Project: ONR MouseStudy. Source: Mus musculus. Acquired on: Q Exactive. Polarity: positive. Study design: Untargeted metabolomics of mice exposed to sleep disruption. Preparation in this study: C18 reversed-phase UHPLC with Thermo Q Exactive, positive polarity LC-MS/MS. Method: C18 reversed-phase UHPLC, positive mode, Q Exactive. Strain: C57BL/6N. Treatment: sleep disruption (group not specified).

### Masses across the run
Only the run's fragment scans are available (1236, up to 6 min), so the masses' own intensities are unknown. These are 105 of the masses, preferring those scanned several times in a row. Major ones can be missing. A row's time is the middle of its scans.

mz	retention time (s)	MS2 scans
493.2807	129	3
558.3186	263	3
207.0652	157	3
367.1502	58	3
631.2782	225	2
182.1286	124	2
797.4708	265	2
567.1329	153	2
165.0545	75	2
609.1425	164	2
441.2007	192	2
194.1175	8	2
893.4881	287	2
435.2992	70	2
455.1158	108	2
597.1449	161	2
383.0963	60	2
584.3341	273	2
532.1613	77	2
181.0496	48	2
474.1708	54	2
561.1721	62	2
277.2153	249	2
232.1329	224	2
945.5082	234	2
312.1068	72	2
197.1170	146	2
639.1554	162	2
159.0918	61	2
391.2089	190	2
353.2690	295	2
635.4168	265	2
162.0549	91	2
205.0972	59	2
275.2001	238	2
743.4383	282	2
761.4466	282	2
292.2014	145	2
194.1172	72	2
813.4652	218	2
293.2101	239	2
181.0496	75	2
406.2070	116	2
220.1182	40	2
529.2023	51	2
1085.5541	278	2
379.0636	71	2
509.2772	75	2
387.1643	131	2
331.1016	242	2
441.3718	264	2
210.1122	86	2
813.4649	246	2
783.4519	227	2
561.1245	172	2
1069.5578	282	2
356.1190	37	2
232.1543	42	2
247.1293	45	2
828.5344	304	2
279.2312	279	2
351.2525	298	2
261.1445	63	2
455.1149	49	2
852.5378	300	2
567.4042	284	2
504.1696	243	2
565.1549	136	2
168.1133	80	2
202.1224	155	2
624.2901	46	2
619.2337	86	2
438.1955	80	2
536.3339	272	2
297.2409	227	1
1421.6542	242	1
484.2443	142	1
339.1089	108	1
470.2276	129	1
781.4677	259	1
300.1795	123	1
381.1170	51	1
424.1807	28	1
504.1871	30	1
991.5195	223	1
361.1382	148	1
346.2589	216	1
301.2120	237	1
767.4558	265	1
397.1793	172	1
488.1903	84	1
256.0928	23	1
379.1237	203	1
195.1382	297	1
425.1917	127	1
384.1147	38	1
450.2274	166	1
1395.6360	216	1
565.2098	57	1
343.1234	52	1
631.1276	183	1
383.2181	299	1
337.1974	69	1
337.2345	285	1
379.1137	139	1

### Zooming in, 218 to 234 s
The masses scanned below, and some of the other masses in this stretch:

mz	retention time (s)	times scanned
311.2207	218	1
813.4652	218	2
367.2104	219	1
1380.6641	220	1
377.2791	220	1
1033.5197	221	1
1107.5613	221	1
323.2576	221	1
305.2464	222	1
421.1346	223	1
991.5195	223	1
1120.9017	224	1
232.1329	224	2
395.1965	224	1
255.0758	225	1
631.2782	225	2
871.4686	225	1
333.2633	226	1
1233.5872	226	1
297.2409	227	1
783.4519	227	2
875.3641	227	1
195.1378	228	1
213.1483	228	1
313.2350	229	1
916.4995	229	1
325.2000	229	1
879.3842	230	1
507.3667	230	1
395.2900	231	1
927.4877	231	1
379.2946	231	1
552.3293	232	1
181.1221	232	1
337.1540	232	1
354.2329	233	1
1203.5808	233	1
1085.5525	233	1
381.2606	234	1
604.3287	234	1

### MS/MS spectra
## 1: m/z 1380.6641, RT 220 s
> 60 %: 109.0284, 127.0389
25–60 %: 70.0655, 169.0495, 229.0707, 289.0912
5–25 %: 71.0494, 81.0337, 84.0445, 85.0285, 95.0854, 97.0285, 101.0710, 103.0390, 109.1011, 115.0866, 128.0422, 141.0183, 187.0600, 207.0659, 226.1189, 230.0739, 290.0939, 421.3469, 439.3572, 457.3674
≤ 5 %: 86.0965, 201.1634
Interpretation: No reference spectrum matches. Formula: undetermined. Small ions: 115.0866 C5H11N2O+, 109.1011 C8H13+, 103.0390 C4H7O3+, 101.0710 C4H9N2O+, 97.0285 C5H5O2+, 95.0854 C7H11+, 85.0285 C4H5O2+, 84.0445 C4H6NO+, 81.0337 C5H5O+, 71.0494 C4H7O+, 70.0655 C4H8N+.

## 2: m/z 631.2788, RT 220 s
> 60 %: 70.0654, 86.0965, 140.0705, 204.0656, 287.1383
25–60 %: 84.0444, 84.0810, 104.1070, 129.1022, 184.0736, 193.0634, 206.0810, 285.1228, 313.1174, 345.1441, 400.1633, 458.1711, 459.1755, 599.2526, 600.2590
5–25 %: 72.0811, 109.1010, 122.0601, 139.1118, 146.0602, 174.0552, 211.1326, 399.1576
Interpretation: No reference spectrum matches. Formula: undetermined. Mass differences fit CH4O to 599.2526. Small ions: 139.1118 C9H15O+, 109.1010 C8H13+, 104.1070 C5H14NO+, 86.0965 C5H12N+, 84.0810 C5H10N+, 84.0444 C4H6NO+, 72.0811 C4H10N+, 70.0654 C4H8N+.

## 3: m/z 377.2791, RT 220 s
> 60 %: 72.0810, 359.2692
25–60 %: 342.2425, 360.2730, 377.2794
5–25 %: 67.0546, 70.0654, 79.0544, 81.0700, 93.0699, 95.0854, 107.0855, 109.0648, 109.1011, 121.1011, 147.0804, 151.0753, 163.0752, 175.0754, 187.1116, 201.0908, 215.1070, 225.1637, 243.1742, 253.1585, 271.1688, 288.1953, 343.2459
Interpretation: Ion C22H37N2O3+, likely [M+H]+ of C22H36N2O3; structure open.
Annotated peaks:
  377.2794: C22H37N2O3+ (precursor)
  359.2692: C22H35N2O2+
  342.2425: C22H32NO2+
  288.1953: C18H26NO2+
  243.1742: C17H23O+
  201.0908: C13H13O2+
  187.1116: C13H15O+
  175.0754: C11H11O2+
  163.0752: C10H11O2+
  151.0753: C9H11O2+
  147.0804: C10H11O+
  121.1011: C9H13+
  109.1011: C8H13+
  109.0648: C7H9O+
  107.0855: C8H11+
  95.0854: C7H11+
  93.0699: C7H9+
  81.0700: C6H9+
  79.0544: C6H7+
  72.0810: C4H10N+
  70.0654: C4H8N+
  67.0546: C5H7+

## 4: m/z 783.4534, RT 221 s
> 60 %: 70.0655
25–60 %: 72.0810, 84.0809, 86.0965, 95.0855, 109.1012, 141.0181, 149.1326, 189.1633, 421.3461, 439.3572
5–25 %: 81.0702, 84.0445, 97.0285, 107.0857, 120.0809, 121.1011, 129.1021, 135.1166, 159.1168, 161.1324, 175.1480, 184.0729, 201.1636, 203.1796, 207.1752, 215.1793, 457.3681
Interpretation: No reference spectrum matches. Formula: undetermined. Small ions: 161.1324 C12H17+, 159.1168 C12H15+, 149.1326 C11H17+, 135.1166 C10H15+, 121.1011 C9H13+, 120.0809 C8H10N+, 109.1012 C8H13+, 107.0857 C8H11+, 97.0285 C5H5O2+, 95.0855 C7H11+, 86.0965 C5H12N+, 84.0809 C5H10N+, 84.0445 C4H6NO+, 81.0702 C6H9+, 72.0810 C4H10N+, 70.0655 C4H8N+.

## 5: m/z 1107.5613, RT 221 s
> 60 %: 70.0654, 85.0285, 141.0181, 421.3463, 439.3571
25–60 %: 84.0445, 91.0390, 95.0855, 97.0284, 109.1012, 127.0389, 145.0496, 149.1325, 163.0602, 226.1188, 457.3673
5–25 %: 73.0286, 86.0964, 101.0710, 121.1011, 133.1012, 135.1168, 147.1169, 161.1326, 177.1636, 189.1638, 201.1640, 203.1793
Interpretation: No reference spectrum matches. Formula: undetermined. Small ions: 161.1326 C12H17+, 149.1325 C11H17+, 147.1169 C11H15+, 135.1168 C10H15+, 133.1012 C10H13+, 121.1011 C9H13+, 109.1012 C8H13+, 101.0710 C4H9N2O+, 95.0855 C7H11+, 91.0390 C3H7O3+, 86.0964 C5H12N+, 85.0285 C4H5O2+, 84.0445 C4H6NO+, 73.0286 C3H5O2+, 70.0654 C4H8N+.

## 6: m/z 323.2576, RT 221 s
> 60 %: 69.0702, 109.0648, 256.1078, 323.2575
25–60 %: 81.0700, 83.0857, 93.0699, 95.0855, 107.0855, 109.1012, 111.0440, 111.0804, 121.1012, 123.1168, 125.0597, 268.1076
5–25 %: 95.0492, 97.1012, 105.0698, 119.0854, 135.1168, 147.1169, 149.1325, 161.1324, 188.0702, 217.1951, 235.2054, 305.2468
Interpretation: The ion is C20H35O3+.
Annotated peaks:
  323.2575: C20H35O3+ (precursor)
  305.2468: C20H33O2+
  235.2054: C16H27O+
  217.1951: C16H25+
  161.1324: C12H17+
  149.1325: C11H17+
  147.1169: C11H15+
  135.1168: C10H15+
  125.0597: C7H9O2+
  123.1168: C9H15+
  121.1012: C9H13+
  119.0854: C9H11+
  111.0804: C7H11O+
  111.0440: C6H7O2+
  109.1012: C8H13+
  109.0648: C7H9O+
  107.0855: C8H11+
  105.0698: C8H9+
  97.1012: C7H13+
  95.0855: C7H11+
  95.0492: C6H7O+
  93.0699: C7H9+
  83.0857: C6H11+
  81.0700: C6H9+
  69.0702: C5H9+

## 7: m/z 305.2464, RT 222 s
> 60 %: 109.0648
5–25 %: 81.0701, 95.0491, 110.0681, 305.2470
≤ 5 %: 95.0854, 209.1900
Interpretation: Best ion formula, uncertain: C20H33O2+.
Annotated peaks:
  305.2470: C20H33O2+ (precursor)
  209.1900: C14H25O+
  109.0648: C7H9O+
  95.0854: C7H11+
  95.0491: C6H7O+
  81.0701: C6H9+

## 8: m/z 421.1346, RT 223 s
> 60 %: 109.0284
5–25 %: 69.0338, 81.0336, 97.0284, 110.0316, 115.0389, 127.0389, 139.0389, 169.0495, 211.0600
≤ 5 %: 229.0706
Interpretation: The ion is C17H25O12+.
Ranked candidates for C17H24O12 [M+H]+:
  CC(=O)OCC1OC(OCCC(=O)O)C(OC(C)=O)C(OC(C)=O)C1OC(C)=O (6%)
  COC(=O)COC1OC(COC(C)=O)C(OC(C)=O)C(OC(C)=O)C1OC(C)=O (5%)
  not listed (89%)
Annotated peaks:
  229.0706: C10H13O6+
  211.0600: C10H11O5+
  169.0495: C8H9O4+
  139.0389: C7H7O3+
  127.0389: C6H7O3+
  115.0389: C5H7O3+
  109.0284: C6H5O2+
  97.0284: C5H5O2+
  81.0336: C5H5O+
  69.0338: C4H5O+

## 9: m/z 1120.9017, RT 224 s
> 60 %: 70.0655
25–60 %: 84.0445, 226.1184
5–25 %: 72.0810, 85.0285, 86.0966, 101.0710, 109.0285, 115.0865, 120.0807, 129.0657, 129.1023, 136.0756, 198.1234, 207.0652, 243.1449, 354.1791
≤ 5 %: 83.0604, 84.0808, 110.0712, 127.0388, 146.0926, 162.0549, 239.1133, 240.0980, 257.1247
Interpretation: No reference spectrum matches. Formula: undetermined. Small ions: 129.1023 C6H13N2O+, 129.0657 C5H9N2O2+, 120.0807 C8H10N+, 115.0865 C5H11N2O+, 109.0285 C6H5O2+, 101.0710 C4H9N2O+, 86.0966 C5H12N+, 85.0285 C4H5O2+, 84.0445 C4H6NO+, 72.0810 C4H10N+, 70.0655 C4H8N+.

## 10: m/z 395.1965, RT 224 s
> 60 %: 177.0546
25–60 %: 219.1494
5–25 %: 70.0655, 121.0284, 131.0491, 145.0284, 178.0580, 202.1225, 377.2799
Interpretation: Ion C23H27N2O4+, likely [M+H]+ of C23H26N2O4; structure open.
Ranked candidates for C23H26N2O4 [M+H]+:
  COc1cc(C=CC(=O)NCCCCNC(=O)C=Cc2ccccc2)ccc1O (in silico) (11%)
  COc1cc(C=CC(=O)N(CCCCN)C(=O)C=Cc2ccccc2)ccc1O (in silico) (6%)
  not listed (83%)
Annotated peaks:
  219.1494: C13H19N2O+
  202.1225: C13H16NO+
  177.0546: C10H9O3+
  145.0284: C9H5O2+
  131.0491: C9H7O+
  121.0284: C7H5O2+
  70.0655: C4H8N+

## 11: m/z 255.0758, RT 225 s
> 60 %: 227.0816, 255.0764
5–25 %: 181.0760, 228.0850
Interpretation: Ion C14H11N2O3+, likely [M+H]+ of C14H10N2O3; structure open.
Ranked candidates for C14H10N2O3 [M+H]+:
  9H-Pyrido(3,4-b)indole-3-carboxylic acid, 1-acetyl-, CC(=O)c1nc(C(=O)O)cc2c1[nH]c1ccccc12 (29%)
  5-methyl-4-oxo-1H-1,10-phenanthroline-2-carboxylic acid, Cc1cc2cccnc2c2[nH]c(C(=O)O)cc(=O)c12 (4%)
  not listed (67%)
Annotated peaks:
  255.0764: C14H11N2O3+ (precursor)
  227.0816: C13H11N2O2+
  181.0760: C12H9N2+

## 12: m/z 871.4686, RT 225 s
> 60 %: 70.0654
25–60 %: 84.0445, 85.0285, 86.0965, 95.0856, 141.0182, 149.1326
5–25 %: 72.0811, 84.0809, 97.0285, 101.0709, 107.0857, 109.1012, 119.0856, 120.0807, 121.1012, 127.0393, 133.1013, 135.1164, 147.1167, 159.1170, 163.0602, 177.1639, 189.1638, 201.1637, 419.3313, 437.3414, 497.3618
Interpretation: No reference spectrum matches. Formula: undetermined. Small ions: 159.1170 C12H15+, 149.1326 C11H17+, 147.1167 C11H15+, 135.1164 C10H15+, 133.1013 C10H13+, 127.0393 C6H7O3+, 121.1012 C9H13+, 120.0807 C8H10N+, 119.0856 C9H11+, 109.1012 C8H13+, 107.0857 C8H11+, 101.0709 C4H9N2O+, 97.0285 C5H5O2+, 95.0856 C7H11+, 86.0965 C5H12N+, 85.0285 C4H5O2+, 84.0809 C5H10N+, 84.0445 C4H6NO+, 72.0811 C4H10N+, 70.0654 C4H8N+.

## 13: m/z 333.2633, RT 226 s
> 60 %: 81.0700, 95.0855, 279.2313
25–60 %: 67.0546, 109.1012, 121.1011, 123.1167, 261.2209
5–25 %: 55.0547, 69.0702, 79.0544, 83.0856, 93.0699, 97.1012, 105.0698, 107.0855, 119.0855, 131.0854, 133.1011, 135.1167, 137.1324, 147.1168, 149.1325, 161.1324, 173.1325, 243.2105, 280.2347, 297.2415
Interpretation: Ion C18H37O5+, likely [M+H]+ of C18H36O5; structure open. Likely class: Fatty Acyls.
Ranked candidates for C18H36O5 [M+H]+:
  CCCCCC(O)C(O)CC(O)CCCCCCCCC(=O)O (in silico) (5%)
  9,10,13-trihydroxystearic acid, CCCCCC(O)CCC(O)C(O)CCCCCCCC(=O)O (4%)
  9,12,13-trihydroxyoctadecanoic acid, CCCCCC(O)C(O)CCC(O)CCCCCCCC(=O)O (in silico) (3%)
  not listed (88%)
Annotated peaks:
  297.2415: C18H33O3+
  279.2313: C18H31O2+
  261.2209: C18H29O+
  243.2105: C18H27+
  173.1325: C13H17+
  161.1324: C12H17+
  149.1325: C11H17+
  147.1168: C11H15+
  137.1324: C10H17+
  135.1167: C10H15+
  133.1011: C10H13+
  131.0854: C10H11+
  123.1167: C9H15+
  121.1011: C9H13+
  119.0855: C9H11+
  109.1012: C8H13+
  107.0855: C8H11+
  105.0698: C8H9+
  97.1012: C7H13+
  95.0855: C7H11+
  93.0699: C7H9+
  83.0856: C6H11+
  81.0700: C6H9+
  79.0544: C6H7+
  69.0702: C5H9+
  67.0546: C5H7+
  55.0547: C4H7+

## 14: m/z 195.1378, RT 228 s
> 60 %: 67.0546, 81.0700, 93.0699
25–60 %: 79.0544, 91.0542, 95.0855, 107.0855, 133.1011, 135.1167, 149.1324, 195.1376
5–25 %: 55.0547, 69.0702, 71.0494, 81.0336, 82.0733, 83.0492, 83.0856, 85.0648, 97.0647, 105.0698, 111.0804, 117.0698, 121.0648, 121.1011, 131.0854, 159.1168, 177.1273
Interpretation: The ion is C12H19O2+.
Annotated peaks:
  195.1376: C12H19O2+ (precursor)
  177.1273: C12H17O+
  159.1168: C12H15+
  149.1324: C11H17+
  135.1167: C10H15+
  133.1011: C10H13+
  131.0854: C10H11+
  121.1011: C9H13+
  121.0648: C8H9O+
  117.0698: C9H9+
  111.0804: C7H11O+
  107.0855: C8H11+
  105.0698: C8H9+
  97.0647: C6H9O+
  95.0855: C7H11+
  93.0699: C7H9+
  91.0542: C7H7+
  85.0648: C5H9O+
  83.0856: C6H11+
  83.0492: C5H7O+
  81.0700: C6H9+
  81.0336: C5H5O+
  79.0544: C6H7+
  71.0494: C4H7O+
  69.0702: C5H9+
  67.0546: C5H7+
  55.0547: C4H7+

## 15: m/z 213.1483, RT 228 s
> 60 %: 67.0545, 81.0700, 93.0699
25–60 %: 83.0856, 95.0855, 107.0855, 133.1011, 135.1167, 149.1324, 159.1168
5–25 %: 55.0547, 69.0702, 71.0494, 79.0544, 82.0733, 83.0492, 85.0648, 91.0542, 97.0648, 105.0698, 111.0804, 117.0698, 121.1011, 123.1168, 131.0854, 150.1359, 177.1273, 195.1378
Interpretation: The ion is C12H21O3+.
Annotated peaks:
  195.1378: C12H19O2+
  177.1273: C12H17O+
  159.1168: C12H15+
  149.1324: C11H17+
  135.1167: C10H15+
  133.1011: C10H13+
  131.0854: C10H11+
  123.1168: C9H15+
  121.1011: C9H13+
  117.0698: C9H9+
  111.0804: C7H11O+
  107.0855: C8H11+
  105.0698: C8H9+
  97.0648: C6H9O+
  95.0855: C7H11+
  93.0699: C7H9+
  91.0542: C7H7+
  85.0648: C5H9O+
  83.0856: C6H11+
  83.0492: C5H7O+
  81.0700: C6H9+
  79.0544: C6H7+
  71.0494: C4H7O+
  69.0702: C5H9+
  67.0545: C5H7+
  55.0547: C4H7+

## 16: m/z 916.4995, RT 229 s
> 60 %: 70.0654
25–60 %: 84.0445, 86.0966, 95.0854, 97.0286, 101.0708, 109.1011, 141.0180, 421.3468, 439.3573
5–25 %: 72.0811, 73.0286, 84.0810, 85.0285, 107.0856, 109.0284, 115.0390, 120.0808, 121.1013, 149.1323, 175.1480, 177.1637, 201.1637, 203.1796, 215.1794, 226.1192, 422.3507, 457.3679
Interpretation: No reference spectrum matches. Formula: undetermined. Small ions: 149.1323 C11H17+, 121.1013 C9H13+, 120.0808 C8H10N+, 115.0390 C5H7O3+, 109.1011 C8H13+, 107.0856 C8H11+, 101.0708 C4H9N2O+, 97.0286 C5H5O2+, 95.0854 C7H11+, 86.0966 C5H12N+, 85.0285 C4H5O2+, 84.0810 C5H10N+, 84.0445 C4H6NO+, 73.0286 C3H5O2+, 72.0811 C4H10N+, 70.0654 C4H8N+.

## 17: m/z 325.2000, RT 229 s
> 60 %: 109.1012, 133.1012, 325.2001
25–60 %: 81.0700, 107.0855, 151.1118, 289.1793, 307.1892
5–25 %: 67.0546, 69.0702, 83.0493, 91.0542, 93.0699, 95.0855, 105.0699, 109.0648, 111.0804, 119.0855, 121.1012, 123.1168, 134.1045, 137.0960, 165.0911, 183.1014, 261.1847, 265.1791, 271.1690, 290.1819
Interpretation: Best ion formula, uncertain: C18H29O5+.
Annotated peaks:
  325.2001: C18H29O5+ (precursor)
  307.1892: C18H27O4+
  289.1793: C18H25O3+
  271.1690: C18H23O2+
  265.1791: C16H25O3+
  261.1847: C17H25O2+
  183.1014: C10H15O3+
  165.0911: C10H13O2+
  151.1118: C10H15O+
  137.0960: C9H13O+
  133.1012: C10H13+
  123.1168: C9H15+
  121.1012: C9H13+
  119.0855: C9H11+
  111.0804: C7H11O+
  109.1012: C8H13+
  109.0648: C7H9O+
  107.0855: C8H11+
  105.0699: C8H9+
  95.0855: C7H11+
  93.0699: C7H9+
  91.0542: C7H7+
  83.0493: C5H7O+
  81.0700: C6H9+
  69.0702: C5H9+
  67.0546: C5H7+

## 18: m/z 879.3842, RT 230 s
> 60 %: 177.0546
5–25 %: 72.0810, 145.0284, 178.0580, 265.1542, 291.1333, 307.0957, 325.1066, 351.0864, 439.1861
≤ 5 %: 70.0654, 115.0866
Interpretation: Ion C48H55N4O12+, likely [M+H]+ of C48H54N4O12; structure open.
Annotated peaks:
  439.1861: C24H27N2O6+
  307.0957: C19H15O4+
  291.1333: C15H19N2O4+
  265.1542: C14H21N2O3+
  177.0546: C10H9O3+
  145.0284: C9H5O2+
  115.0866: C5H11N2O+
  72.0810: C4H10N+
  70.0654: C4H8N+

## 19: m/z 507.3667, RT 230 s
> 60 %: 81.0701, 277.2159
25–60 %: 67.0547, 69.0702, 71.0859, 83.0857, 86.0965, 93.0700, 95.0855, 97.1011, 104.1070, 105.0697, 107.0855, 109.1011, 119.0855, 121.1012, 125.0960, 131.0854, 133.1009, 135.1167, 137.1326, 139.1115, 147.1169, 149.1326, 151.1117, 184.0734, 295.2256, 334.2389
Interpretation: Formula only (level 4): ion C30H51O6+; adduct uncertain.
Annotated peaks:
  295.2256: C18H31O3+
  277.2159: C18H29O2+
  151.1117: C10H15O+
  149.1326: C11H17+
  147.1169: C11H15+
  139.1115: C9H15O+
  137.1326: C10H17+
  135.1167: C10H15+
  133.1009: C10H13+
  131.0854: C10H11+
  125.0960: C8H13O+
  121.1012: C9H13+
  119.0855: C9H11+
  109.1011: C8H13+
  107.0855: C8H11+
  105.0697: C8H9+
  97.1011: C7H13+
  95.0855: C7H11+
  93.0700: C7H9+
  83.0857: C6H11+
  81.0701: C6H9+
  71.0859: C5H11+
  69.0702: C5H9+
  67.0547: C5H7+

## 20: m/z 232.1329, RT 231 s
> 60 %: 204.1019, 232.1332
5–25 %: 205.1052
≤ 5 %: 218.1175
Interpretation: The ion is C14H18NO2+.
Annotated peaks:
  232.1332: C14H18NO2+ (precursor)
  218.1175: C13H16NO2+
  204.1019: C12H14NO2+

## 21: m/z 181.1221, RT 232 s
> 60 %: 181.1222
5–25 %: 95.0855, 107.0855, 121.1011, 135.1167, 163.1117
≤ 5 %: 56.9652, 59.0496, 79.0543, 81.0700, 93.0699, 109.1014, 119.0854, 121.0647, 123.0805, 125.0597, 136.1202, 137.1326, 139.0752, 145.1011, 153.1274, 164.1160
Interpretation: Putatively Dihydroactinidiolide (C11H16O2, [M+H]+): CC1(C)CCCC2(C)OC(=O)C=C12 Stereochemistry is not determined.
Annotated peaks:
  181.1222: C11H17O2+ (precursor)
  163.1117: C11H15O+
  153.1274: C10H17O+
  145.1011: C11H13+
  139.0752: C8H11O2+
  137.1326: C10H17+
  135.1167: C10H15+
  125.0597: C7H9O2+
  123.0805: C8H11O+
  121.1011: C9H13+
  121.0647: C8H9O+
  119.0854: C9H11+
  109.1014: C8H13+
  107.0855: C8H11+
  95.0855: C7H11+
  93.0699: C7H9+
  81.0700: C6H9+
  79.0543: C6H7+
  59.0496: C3H7O+

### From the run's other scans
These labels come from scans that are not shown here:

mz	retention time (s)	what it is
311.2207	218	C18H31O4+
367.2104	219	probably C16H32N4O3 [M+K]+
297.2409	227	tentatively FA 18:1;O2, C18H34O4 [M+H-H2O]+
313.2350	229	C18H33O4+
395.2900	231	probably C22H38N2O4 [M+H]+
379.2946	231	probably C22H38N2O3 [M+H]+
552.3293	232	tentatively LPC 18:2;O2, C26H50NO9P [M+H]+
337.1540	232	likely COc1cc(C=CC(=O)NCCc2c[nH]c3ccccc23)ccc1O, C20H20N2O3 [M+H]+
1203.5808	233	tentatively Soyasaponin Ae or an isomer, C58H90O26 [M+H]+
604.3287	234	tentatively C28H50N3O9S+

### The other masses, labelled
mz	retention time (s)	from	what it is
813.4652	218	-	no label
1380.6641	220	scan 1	no label
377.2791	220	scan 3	probably C22H36N2O3 [M+H]+
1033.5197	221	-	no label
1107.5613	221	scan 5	no label
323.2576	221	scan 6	C20H35O3+
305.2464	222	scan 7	tentatively C20H33O2+
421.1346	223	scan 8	C17H25O12+
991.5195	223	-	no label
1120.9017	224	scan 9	no label
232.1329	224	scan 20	C14H18NO2+
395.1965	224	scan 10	probably C23H26N2O4 [M+H]+
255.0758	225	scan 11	probably C14H10N2O3 [M+H]+
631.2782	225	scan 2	no label
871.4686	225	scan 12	no label
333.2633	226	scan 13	probably C18H36O5 [M+H]+
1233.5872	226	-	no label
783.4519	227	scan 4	no label
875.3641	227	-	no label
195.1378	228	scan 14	C12H19O2+
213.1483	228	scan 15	C12H21O3+
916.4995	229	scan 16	no label
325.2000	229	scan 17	tentatively C18H29O5+
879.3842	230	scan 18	probably C48H54N4O12 [M+H]+
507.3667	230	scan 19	C30H51O6+
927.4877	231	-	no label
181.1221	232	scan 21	putatively Dihydroactinidiolide, C11H16O2 [M+H]+
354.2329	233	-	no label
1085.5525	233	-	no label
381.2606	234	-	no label